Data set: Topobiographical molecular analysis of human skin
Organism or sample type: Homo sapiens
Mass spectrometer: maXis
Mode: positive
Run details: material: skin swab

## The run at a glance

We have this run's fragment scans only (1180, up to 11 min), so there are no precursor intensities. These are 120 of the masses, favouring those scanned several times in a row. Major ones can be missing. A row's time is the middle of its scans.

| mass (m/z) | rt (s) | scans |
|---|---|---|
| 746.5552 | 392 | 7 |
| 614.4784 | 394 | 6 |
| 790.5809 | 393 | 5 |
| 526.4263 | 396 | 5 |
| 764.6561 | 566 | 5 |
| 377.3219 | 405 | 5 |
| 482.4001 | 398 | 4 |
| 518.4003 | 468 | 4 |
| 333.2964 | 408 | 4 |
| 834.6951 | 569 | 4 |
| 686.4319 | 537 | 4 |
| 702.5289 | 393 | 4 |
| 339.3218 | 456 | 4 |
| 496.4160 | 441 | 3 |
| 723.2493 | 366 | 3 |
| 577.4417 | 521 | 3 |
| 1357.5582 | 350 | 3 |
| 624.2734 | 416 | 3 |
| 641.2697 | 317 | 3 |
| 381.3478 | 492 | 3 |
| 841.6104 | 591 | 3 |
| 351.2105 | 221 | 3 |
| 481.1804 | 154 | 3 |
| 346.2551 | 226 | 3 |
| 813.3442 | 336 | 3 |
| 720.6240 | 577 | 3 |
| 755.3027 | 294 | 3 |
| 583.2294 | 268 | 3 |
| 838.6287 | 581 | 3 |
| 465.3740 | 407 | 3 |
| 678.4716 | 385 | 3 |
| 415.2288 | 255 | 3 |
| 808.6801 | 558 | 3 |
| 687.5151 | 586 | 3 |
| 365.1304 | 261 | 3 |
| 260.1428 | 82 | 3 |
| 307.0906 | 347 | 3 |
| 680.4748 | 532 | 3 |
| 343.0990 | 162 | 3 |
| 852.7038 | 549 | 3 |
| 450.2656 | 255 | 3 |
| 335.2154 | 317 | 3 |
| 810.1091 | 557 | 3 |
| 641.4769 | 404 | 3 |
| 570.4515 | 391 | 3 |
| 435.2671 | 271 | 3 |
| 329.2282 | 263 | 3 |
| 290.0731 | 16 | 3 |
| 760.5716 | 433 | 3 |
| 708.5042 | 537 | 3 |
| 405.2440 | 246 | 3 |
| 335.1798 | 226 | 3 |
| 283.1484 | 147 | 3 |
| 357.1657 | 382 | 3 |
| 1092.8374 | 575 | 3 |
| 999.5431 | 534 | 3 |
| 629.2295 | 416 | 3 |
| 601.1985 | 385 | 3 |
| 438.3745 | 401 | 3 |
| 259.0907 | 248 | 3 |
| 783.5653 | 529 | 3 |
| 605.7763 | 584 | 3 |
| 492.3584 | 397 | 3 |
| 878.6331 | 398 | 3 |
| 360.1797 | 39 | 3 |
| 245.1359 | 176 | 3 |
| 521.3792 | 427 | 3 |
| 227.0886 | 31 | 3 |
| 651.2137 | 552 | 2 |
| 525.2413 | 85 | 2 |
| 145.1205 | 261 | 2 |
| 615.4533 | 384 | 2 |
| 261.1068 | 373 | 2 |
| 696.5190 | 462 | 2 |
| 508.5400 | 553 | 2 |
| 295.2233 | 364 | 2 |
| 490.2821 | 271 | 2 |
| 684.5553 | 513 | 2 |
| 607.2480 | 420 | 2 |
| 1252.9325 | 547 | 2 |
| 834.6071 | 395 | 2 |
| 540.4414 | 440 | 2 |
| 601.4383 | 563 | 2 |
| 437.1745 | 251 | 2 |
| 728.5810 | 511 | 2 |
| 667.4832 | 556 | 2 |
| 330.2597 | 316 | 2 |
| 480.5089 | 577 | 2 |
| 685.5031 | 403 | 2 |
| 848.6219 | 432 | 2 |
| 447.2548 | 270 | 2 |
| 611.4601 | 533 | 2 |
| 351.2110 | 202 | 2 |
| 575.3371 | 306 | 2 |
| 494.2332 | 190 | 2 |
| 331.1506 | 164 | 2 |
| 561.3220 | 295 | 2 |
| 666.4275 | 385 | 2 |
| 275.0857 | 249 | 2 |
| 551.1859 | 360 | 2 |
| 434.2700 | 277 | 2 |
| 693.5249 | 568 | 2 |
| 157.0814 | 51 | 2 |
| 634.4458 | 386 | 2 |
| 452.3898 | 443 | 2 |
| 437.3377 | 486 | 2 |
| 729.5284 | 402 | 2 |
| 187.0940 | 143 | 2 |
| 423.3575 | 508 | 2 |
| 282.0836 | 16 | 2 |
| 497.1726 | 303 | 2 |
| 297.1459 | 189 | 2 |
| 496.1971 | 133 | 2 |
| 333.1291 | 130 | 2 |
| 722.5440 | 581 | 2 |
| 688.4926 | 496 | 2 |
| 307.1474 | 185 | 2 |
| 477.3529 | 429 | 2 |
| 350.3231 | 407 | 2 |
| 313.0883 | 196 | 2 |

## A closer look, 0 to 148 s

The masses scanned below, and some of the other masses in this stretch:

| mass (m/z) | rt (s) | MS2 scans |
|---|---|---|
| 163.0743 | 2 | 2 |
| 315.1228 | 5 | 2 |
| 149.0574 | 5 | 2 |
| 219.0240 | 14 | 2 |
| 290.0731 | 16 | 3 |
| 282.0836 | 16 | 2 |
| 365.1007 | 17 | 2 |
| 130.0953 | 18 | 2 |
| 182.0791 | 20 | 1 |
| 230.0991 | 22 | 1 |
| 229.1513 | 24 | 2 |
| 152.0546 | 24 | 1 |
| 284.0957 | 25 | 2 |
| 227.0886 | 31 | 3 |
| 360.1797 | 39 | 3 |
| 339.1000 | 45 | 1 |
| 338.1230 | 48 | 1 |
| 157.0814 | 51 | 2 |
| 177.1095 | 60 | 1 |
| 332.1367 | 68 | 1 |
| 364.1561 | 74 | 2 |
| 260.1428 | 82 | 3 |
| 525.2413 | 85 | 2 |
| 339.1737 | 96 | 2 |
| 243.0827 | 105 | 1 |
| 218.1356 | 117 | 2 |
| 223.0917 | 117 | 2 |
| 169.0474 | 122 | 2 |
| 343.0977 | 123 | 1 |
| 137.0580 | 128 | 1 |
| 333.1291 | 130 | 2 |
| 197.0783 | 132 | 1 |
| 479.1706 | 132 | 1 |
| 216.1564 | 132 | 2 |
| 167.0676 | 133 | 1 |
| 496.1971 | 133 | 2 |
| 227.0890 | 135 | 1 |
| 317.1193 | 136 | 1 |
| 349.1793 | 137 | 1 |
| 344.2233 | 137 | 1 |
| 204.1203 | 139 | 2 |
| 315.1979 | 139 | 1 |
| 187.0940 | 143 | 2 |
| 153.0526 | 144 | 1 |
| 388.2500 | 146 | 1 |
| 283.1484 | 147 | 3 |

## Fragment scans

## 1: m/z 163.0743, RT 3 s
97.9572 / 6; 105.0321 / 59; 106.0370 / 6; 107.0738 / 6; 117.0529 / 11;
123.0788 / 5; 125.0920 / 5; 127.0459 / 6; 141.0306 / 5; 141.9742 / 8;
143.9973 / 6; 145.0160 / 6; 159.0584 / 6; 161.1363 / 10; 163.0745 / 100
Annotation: The ion is C10H11O2+. A better scan would help confirm this. Estimated probability 0.94.
Candidates for C10H10O2 [M+H]+, with the chance of each: Benzoylacetone, CC(=O)CC(=O)c1ccccc1 33%; Allyl benzoate, C=CCOC(=O)c1ccccc1 14%; none of these 53%
Peak assignments: m/z 105.0321 C7H5O+ (loss of C3H6O); m/z 163.0745 C10H11O2+ precursor

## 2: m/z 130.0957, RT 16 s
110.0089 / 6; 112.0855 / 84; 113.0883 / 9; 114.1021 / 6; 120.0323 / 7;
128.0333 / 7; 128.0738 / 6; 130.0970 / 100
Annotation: Tentative composition C5H12N3O+. Estimated probability 0.69.
Peak assignments: m/z 112.0855 C5H10N3+ (loss of H2O); m/z 130.0970 C5H12N3O+ precursor

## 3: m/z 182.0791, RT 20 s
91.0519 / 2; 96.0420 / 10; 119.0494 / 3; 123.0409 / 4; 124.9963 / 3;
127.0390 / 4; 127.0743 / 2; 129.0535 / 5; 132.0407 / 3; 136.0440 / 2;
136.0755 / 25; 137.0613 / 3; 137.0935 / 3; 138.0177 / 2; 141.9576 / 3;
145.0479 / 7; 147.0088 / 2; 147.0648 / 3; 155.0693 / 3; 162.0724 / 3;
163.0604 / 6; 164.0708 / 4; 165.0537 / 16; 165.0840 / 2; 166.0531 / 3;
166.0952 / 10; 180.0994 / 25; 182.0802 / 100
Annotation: Ion C9H12NO3+, likely [M+H]+ of C9H11NO3; structure open. A better scan would help confirm this. Estimated probability 0.76.
Candidates for C9H11NO3 [M+H]+, with the chance of each: Tyrosine, NC(Cc1ccc(O)cc1)C(=O)O 27%; o-Tyrosine, NC(Cc1ccccc1O)C(=O)O 3%; none of these 70%
Peak assignments: m/z 91.0519 C7H7+ (loss of C2H5NO3); m/z 96.0420 C5H6NO+ (loss of C4H6O2); m/z 119.0494 C8H7O+ (loss of CH5NO2); m/z 127.0390 C6H7O3+ (loss of C3H5N); m/z 127.0743 C7H11O2+ (loss of C2HNO); m/z 129.0535 C6H9O3+ (loss of C3H3N); m/z 136.0755 C8H10NO+ (loss of CH2O2); m/z 138.0177 C6H4NO3+ (loss of C3H8); m/z 155.0693 C8H11O3+ (loss of HCN); m/z 164.0708 C9H10NO2+ (loss of H2O); m/z 165.0537 C9H9O3+ (loss of NH3); m/z 182.0802 C9H12NO3+ precursor

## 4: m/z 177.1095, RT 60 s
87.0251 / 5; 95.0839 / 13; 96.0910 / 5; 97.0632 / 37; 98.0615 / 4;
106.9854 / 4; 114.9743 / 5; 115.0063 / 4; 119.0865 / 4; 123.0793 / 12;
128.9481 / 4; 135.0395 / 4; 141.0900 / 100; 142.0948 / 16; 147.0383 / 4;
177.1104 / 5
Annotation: Ion C8H17O4+, likely [M+H]+ of C8H16O4; structure open. Estimated probability 0.86.
Peak assignments: m/z 95.0839 C7H11+; m/z 97.0632 C6H9O+; m/z 123.0793 C8H11O+ (loss of 3 H2O); m/z 141.0900 C8H13O2+ (loss of 2 H2O); m/z 177.1104 C8H17O4+ precursor

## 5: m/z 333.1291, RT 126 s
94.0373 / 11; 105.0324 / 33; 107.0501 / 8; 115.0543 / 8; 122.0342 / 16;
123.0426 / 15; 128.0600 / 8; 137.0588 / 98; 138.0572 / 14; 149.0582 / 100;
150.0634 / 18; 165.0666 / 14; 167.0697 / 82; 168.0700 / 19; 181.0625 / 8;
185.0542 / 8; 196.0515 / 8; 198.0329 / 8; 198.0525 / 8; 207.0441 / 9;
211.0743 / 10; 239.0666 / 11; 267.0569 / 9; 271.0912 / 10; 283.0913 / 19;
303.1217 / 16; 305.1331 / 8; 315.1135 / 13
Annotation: Tentative composition C18H21O6+. A better scan would help confirm this. Estimated probability 0.75.
Peak assignments: m/z 105.0324 C7H5O+; m/z 107.0501 C7H7O+; m/z 115.0543 C9H7+; m/z 123.0426 C7H7O2+; m/z 137.0588 C8H9O2+ (loss of C10H12O4); m/z 149.0582 C9H9O2+ (loss of C9H12O4); m/z 167.0697 C9H11O3+ (loss of C9H10O3); m/z 181.0625 C13H9O+ (loss of C5H12O5); m/z 211.0743 C14H11O2+ (loss of C4H10O4); m/z 239.0666 C15H11O3+; m/z 303.1217 C17H19O5+ (loss of CH2O); m/z 305.1331 C17H21O5+ (loss of CO)

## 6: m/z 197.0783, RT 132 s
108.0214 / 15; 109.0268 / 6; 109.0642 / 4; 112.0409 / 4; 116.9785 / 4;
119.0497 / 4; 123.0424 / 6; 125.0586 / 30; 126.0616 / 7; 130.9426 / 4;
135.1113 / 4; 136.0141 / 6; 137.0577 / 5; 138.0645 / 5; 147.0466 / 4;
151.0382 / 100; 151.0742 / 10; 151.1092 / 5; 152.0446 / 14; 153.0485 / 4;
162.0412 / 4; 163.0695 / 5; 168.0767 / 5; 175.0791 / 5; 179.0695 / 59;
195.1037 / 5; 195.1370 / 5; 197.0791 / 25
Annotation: Tentative composition C10H13O4+. A better scan would help confirm this. Estimated probability 0.68.
Peak assignments: m/z 109.0642 C7H9O+ (loss of C3H4O3); m/z 123.0424 C7H7O2+ (loss of C3H6O2); m/z 125.0586 C7H9O2+ (loss of C3H4O2); m/z 137.0577 C8H9O2+ (loss of C2H4O2); m/z 151.0382 C8H7O3+ (loss of C2H6O); m/z 151.0742 C9H11O2+ (loss of CH2O2); m/z 179.0695 C10H11O3+ (loss of H2O); m/z 197.0791 C10H13O4+ precursor

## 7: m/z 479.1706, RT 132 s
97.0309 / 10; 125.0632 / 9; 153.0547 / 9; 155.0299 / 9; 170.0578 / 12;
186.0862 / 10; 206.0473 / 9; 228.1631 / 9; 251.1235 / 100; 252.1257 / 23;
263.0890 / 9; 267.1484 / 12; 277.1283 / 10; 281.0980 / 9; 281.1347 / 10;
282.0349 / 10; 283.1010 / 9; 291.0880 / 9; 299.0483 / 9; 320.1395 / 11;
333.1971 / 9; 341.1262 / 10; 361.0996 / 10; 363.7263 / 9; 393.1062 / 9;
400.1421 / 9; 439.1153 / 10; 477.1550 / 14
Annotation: Tentatively Kelampayoside A, COc1cc(OC2OC(COC3OCC(O)(CO)C3O)C(O)C(O)C2O)cc(OC)c1OC or a related isomer (C20H30O13, [M+H]+). A better scan would help confirm this. Estimated probability 0.66.
Candidates for C20H30O13 [M+H]+, with the chance of each: Kelampayoside A, COc1cc(OC2OC(COC3OCC(O)(CO)C3O)C(O)C(O)C2O)cc(OC)c1OC 18%; none of these 82%
Peak assignments: m/z 153.0547 C8H9O3+; m/z 251.1235 C14H19O4+; m/z 263.0890 C14H15O5+; m/z 277.1283 C12H21O7+; m/z 281.0980 C14H17O6+ (loss of C6H14O7); m/z 281.1347 C15H21O5+ (loss of C5H10O8); m/z 283.1010 C10H19O9+ (loss of C10H12O4); m/z 291.0880 C8H19O11+ (loss of C12H12O2); m/z 361.0996 C11H21O13+ (loss of C9H10)

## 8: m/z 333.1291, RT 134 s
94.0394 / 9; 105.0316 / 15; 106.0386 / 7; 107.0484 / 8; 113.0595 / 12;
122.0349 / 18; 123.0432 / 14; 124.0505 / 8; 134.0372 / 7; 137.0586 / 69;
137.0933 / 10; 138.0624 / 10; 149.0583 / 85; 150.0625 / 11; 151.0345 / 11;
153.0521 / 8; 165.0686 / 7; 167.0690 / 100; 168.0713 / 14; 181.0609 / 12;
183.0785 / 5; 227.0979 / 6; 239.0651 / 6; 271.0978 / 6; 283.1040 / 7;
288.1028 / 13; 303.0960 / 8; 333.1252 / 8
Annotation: Tentative composition C18H21O6+. A better scan would help confirm this. Estimated probability 0.83.
Peak assignments: m/z 105.0316 C7H5O+; m/z 107.0484 C7H7O+; m/z 113.0595 C6H9O2+; m/z 123.0432 C7H7O2+; m/z 137.0586 C8H9O2+ (loss of C10H12O4); m/z 149.0583 C9H9O2+ (loss of C9H12O4); m/z 153.0521 C8H9O3+ (loss of C10H12O3); m/z 165.0686 C13H9+ (loss of C5H12O6); m/z 167.0690 C9H11O3+ (loss of C9H10O3); m/z 183.0785 C13H11O+ (loss of C5H10O5); m/z 271.0978 C16H15O4+ (loss of C2H6O2)

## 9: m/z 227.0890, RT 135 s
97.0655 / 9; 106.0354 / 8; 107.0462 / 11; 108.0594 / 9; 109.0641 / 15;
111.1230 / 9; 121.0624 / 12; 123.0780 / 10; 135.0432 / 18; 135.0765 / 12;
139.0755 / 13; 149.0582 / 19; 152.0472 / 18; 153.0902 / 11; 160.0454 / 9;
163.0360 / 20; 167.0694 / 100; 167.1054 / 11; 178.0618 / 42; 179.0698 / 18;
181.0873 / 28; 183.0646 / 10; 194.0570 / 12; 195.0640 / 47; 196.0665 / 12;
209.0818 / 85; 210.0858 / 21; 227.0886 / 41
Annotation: Tentative composition C11H15O5+. A better scan would help confirm this. Estimated probability 0.68.
Peak assignments: m/z 97.0655 C6H9O+ (loss of C5H6O4); m/z 109.0641 C7H9O+ (loss of C4H6O4); m/z 121.0624 C8H9O+ (loss of C3H6O4); m/z 123.0780 C8H11O+ (loss of C3H4O4); m/z 135.0432 C8H7O2+ (loss of C3H8O3); m/z 139.0755 C8H11O2+ (loss of C3H4O3); m/z 149.0582 C9H9O2+ (loss of C2H6O3); m/z 153.0902 C9H13O2+ (loss of C2H2O3); m/z 167.0694 C9H11O3+ (loss of C2H4O2); m/z 179.0698 C10H11O3+ (loss of CH4O2); m/z 183.0646 C9H11O4+ (loss of C2H4O); m/z 195.0640 C10H11O4+ (loss of CH4O); m/z 209.0818 C11H13O4+ (loss of H2O); m/z 227.0886 C11H15O5+ precursor

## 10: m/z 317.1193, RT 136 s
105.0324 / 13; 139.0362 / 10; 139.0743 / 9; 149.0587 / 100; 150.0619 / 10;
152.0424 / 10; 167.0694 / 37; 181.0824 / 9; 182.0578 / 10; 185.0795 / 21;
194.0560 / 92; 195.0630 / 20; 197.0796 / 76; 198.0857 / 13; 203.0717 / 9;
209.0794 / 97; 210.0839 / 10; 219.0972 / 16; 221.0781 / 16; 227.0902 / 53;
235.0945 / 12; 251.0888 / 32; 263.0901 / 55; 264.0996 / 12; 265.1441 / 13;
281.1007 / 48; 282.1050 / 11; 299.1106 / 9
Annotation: Ion C14H21O8+, likely [M+H]+ of C14H20O8; structure open. Estimated probability 0.87.
Peak assignments: m/z 105.0324 C7H5O+; m/z 139.0743 C8H11O2+ (loss of C6H10O6); m/z 149.0587 C9H9O2+ (loss of C5H12O6); m/z 167.0694 C9H11O3+ (loss of C5H10O5); m/z 185.0795 C9H13O4+ (loss of C5H8O4); m/z 195.0630 C10H11O4+ (loss of C4H10O4); m/z 197.0796 C10H13O4+ (loss of C4H8O4); m/z 209.0794 C11H13O4+ (loss of C3H8O4); m/z 221.0781 C12H13O4+; m/z 227.0902 C11H15O5+ (loss of C3H6O3); m/z 235.0945 C13H15O4+; m/z 251.0888 C13H15O5+; m/z 263.0901 C14H15O5+ (loss of 3 H2O); m/z 281.1007 C14H17O6+ (loss of 2 H2O); m/z 299.1106 C14H19O7+ (loss of H2O)

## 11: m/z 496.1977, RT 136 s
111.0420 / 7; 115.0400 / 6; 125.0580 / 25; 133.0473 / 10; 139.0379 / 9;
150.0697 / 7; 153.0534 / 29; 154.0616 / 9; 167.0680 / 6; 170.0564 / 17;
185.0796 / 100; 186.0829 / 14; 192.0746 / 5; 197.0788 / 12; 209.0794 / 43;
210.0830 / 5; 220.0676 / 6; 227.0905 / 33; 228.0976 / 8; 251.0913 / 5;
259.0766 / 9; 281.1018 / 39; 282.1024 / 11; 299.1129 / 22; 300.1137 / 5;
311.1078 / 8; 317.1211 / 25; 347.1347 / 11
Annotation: Ion C20H34NO13+, likely [M+NH4]+ of C20H30O13; structure open. Estimated probability 0.87.
Candidates for C20H30O13 [M+NH4]+, with the chance of each: COc1cc(OC2OC(COC3OCC(O)C(O)C3O)C(O)C(O)C2O)cc(OC)c1OC 14%; Kelampayoside A, COc1cc(OC2OC(COC3OCC(O)(CO)C3O)C(O)C(O)C2O)cc(OC)c1OC 11%; COc1cc(OC2OC(COC3OC(CO)C(O)C3O)C(O)C(O)C2O)cc(OC)c1OC 3%; none of these 72%
Peak assignments: m/z 111.0420 C6H7O2+; m/z 115.0400 C5H7O3+; m/z 125.0580 C7H9O2+; m/z 133.0473 C5H9O4+; m/z 139.0379 C7H7O3+; m/z 153.0534 C8H9O3+; m/z 167.0680 C9H11O3+; m/z 185.0796 C9H13O4+; m/z 197.0788 C10H13O4+; m/z 209.0794 C11H13O4+; m/z 227.0905 C11H15O5+; m/z 251.0913 C13H15O5+; m/z 259.0766 C18H11O2+; m/z 299.1129 C14H19O7+ (loss of C6H15NO6); m/z 317.1211 C14H21O8+ (loss of C6H13NO5)

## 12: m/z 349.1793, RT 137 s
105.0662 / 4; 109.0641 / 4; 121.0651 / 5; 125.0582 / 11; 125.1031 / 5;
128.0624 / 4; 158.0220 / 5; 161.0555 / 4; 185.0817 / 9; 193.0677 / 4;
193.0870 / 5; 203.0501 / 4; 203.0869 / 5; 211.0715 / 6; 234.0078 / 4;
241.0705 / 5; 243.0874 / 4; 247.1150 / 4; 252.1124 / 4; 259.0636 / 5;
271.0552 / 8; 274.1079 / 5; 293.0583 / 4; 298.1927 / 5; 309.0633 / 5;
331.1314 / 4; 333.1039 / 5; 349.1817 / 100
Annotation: Tentative composition C14H30NaO8+. Another ion of the same compound would help confirm this.

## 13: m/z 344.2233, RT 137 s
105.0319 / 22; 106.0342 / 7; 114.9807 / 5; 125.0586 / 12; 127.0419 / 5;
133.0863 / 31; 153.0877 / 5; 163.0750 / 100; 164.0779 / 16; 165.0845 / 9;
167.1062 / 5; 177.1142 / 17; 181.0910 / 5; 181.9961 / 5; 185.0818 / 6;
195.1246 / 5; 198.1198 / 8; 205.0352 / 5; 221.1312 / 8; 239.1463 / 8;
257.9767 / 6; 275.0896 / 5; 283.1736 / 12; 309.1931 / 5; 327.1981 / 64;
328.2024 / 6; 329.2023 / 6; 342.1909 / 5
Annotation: Tentative composition C21H30NO3+. Estimated probability 0.57.
Peak assignments: m/z 105.0319 C7H5O+; m/z 125.0586 C7H9O2+; m/z 163.0750 C10H11O2+ (loss of C11H19NO); m/z 167.1062 C10H15O2+ (loss of C11H15NO)

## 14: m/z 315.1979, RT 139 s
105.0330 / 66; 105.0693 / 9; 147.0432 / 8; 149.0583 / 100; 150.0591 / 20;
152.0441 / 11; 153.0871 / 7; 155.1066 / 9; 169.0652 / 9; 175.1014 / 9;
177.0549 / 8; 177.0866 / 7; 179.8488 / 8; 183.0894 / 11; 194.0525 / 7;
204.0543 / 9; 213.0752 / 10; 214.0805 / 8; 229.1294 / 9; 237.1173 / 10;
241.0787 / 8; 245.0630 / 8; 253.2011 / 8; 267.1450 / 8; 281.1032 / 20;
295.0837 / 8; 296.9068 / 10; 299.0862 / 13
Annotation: Tentative composition C20H27O3+. Estimated probability 0.86.
Candidates for C20H26O3 [M+H]+, with the chance of each: Estradiol acetate, CC(=O)Oc1ccc2c(c1)CCC1C2CCC2(C)C(O)CCC12 16%; none of these 84%
Peak assignments: m/z 105.0330 C7H5O+; m/z 105.0693 C8H9+; m/z 147.0432 C9H7O2+ (loss of C11H20O); m/z 149.0583 C9H9O2+ (loss of C11H18O); m/z 155.1066 C9H15O2+ (loss of C11H12O); m/z 169.0652 C12H9O+ (loss of C8H18O2); m/z 177.0549 C10H9O3+ (loss of C10H18)

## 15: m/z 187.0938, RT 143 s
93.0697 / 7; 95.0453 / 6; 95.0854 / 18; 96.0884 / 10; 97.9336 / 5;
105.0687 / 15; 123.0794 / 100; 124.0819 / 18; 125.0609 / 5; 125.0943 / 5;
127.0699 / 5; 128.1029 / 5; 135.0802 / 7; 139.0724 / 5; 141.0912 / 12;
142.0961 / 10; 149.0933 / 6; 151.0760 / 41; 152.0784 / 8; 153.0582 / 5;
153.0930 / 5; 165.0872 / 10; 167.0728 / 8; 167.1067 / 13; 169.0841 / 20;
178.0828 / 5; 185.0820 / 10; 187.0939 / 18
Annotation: Tentative composition C9H15O4+. Estimated probability 0.57.
Peak assignments: m/z 93.0697 C7H9+ (loss of C2H6O4); m/z 95.0854 C7H11+ (loss of C2H4O4); m/z 105.0687 C8H9+; m/z 123.0794 C8H11O+ (loss of CH2O2 + H2O); m/z 125.0609 C7H9O2+ (loss of C2H6O2); m/z 125.0943 C8H13O+ (loss of CH2O3); m/z 141.0912 C8H13O2+ (loss of CH2O2); m/z 151.0760 C9H11O2+ (loss of 2 H2O); m/z 169.0841 C9H13O3+ (loss of H2O); m/z 187.0939 C9H15O4+ precursor

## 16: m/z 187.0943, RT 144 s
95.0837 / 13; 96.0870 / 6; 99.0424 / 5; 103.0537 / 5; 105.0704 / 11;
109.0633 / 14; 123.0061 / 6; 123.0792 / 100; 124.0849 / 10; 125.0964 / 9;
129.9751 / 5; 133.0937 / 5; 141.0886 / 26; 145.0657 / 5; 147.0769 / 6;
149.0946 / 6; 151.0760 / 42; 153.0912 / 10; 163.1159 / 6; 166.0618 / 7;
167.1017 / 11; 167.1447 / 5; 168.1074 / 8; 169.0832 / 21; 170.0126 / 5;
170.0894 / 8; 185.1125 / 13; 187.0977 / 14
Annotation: Tentative composition C9H15O4+. Estimated probability 0.59.
Peak assignments: m/z 95.0837 C7H11+ (loss of C2H4O4); m/z 99.0424 C5H7O2+ (loss of C4H8O2); m/z 103.0537 C8H7+; m/z 105.0704 C8H9+; m/z 109.0633 C7H9O+ (loss of C2H6O3); m/z 123.0792 C8H11O+ (loss of CH2O2 + H2O); m/z 125.0964 C8H13O+ (loss of CH2O3); m/z 141.0886 C8H13O2+ (loss of CH2O2); m/z 151.0760 C9H11O2+ (loss of 2 H2O); m/z 169.0832 C9H13O3+ (loss of H2O); m/z 187.0977 C9H15O4+ precursor

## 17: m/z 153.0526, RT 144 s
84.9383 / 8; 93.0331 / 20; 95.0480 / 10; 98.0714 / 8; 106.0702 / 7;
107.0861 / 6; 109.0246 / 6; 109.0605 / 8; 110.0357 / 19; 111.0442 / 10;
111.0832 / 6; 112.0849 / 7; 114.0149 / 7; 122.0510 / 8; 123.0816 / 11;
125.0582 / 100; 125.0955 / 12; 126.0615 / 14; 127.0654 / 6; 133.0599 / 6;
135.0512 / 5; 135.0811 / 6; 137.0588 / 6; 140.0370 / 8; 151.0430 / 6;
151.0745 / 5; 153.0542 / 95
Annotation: Tentative composition C8H9O3+. Estimated probability 0.68.
Peak assignments: m/z 93.0331 C6H5O+ (loss of C2H4O2); m/z 95.0480 C6H7O+ (loss of C2H2O2); m/z 111.0442 C6H7O2+ (loss of C2H2O); m/z 125.0582 C7H9O2+ (loss of CO); m/z 153.0542 C8H9O3+ precursor

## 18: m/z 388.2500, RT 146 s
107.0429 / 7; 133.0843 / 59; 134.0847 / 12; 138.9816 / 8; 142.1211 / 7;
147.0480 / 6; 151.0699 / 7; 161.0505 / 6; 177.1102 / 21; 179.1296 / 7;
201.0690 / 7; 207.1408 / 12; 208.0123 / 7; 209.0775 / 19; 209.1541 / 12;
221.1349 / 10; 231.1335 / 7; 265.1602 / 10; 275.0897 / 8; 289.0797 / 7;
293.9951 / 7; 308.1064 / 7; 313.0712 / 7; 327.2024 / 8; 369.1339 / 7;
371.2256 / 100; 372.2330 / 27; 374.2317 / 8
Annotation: [M+NH4]+ of C16H34O9; best candidate, uncertain: Octaethylene glycol, OCCOCCOCCOCCOCCOCCOCCOCCO. A better scan would help confirm this. Estimated probability 0.66.
Candidates for C16H34O9 [M+NH4]+, with the chance of each: Octaethylene glycol, OCCOCCOCCOCCOCCOCCOCCOCCO 66%; none of these 34%
Peak assignments: m/z 133.0843 C6H13O3+; m/z 177.1102 C8H17O4+; m/z 209.0775 C11H13O4+; m/z 209.1541 C13H21O2+; m/z 327.2024 C14H31O8+ (loss of C2H7NO); m/z 371.2256 C16H35O9+ (loss of NH3)

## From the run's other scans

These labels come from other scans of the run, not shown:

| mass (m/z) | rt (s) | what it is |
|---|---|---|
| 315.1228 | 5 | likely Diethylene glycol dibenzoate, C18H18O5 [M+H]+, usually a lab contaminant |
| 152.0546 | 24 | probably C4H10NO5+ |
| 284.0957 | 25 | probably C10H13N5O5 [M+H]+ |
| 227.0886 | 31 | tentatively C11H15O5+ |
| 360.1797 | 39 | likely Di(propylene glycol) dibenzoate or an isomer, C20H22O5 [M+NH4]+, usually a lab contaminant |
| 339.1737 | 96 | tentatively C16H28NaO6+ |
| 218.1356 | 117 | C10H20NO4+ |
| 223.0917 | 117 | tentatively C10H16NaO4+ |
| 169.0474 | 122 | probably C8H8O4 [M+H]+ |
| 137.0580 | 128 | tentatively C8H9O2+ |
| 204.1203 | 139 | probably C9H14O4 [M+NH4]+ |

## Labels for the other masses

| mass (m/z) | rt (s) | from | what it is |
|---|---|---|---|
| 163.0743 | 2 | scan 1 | probably C10H11O2+ |
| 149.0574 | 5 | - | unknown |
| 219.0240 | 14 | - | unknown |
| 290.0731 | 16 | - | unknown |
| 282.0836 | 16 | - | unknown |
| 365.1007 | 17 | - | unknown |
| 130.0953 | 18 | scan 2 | tentatively C5H12N3O+ |
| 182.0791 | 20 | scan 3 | probably C9H11NO3 [M+H]+ |
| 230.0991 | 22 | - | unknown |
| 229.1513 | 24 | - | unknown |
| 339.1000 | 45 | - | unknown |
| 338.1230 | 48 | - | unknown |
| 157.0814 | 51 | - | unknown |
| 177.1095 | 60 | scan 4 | probably C8H16O4 [M+H]+ |
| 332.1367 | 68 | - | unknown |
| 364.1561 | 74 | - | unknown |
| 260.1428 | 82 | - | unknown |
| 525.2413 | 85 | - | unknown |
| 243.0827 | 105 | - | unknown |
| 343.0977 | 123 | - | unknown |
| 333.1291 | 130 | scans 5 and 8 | tentatively C18H21O6+ |
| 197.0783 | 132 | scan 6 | tentatively C10H13O4+ |
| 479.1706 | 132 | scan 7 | tentatively Kelampayoside A or an isomer, C20H30O13 [M+H]+ |
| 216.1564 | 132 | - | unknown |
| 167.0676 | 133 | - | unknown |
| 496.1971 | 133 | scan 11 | probably C20H30O13 [M+NH4]+ |
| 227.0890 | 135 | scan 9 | tentatively C11H15O5+ |
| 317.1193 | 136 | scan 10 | probably C14H20O8 [M+H]+ |
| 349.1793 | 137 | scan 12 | tentatively C14H30NaO8+ |
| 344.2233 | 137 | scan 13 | tentatively C21H30NO3+ |
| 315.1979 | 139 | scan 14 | tentatively C20H27O3+ |
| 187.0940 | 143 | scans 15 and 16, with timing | probably [M+H]+ of the molecule that gives 204.1203 (C9H14O4) |
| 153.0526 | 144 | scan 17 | tentatively C8H9O3+ |
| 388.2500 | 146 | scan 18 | tentatively Octaethylene glycol, C16H34O9 [M+NH4]+, usually a lab contaminant |
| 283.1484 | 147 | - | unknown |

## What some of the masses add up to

- At 139 s, 2 masses probably come from one molecule, C9H14O4: 204.1203 [M+NH4]+ and 187.0940 [M+H]+.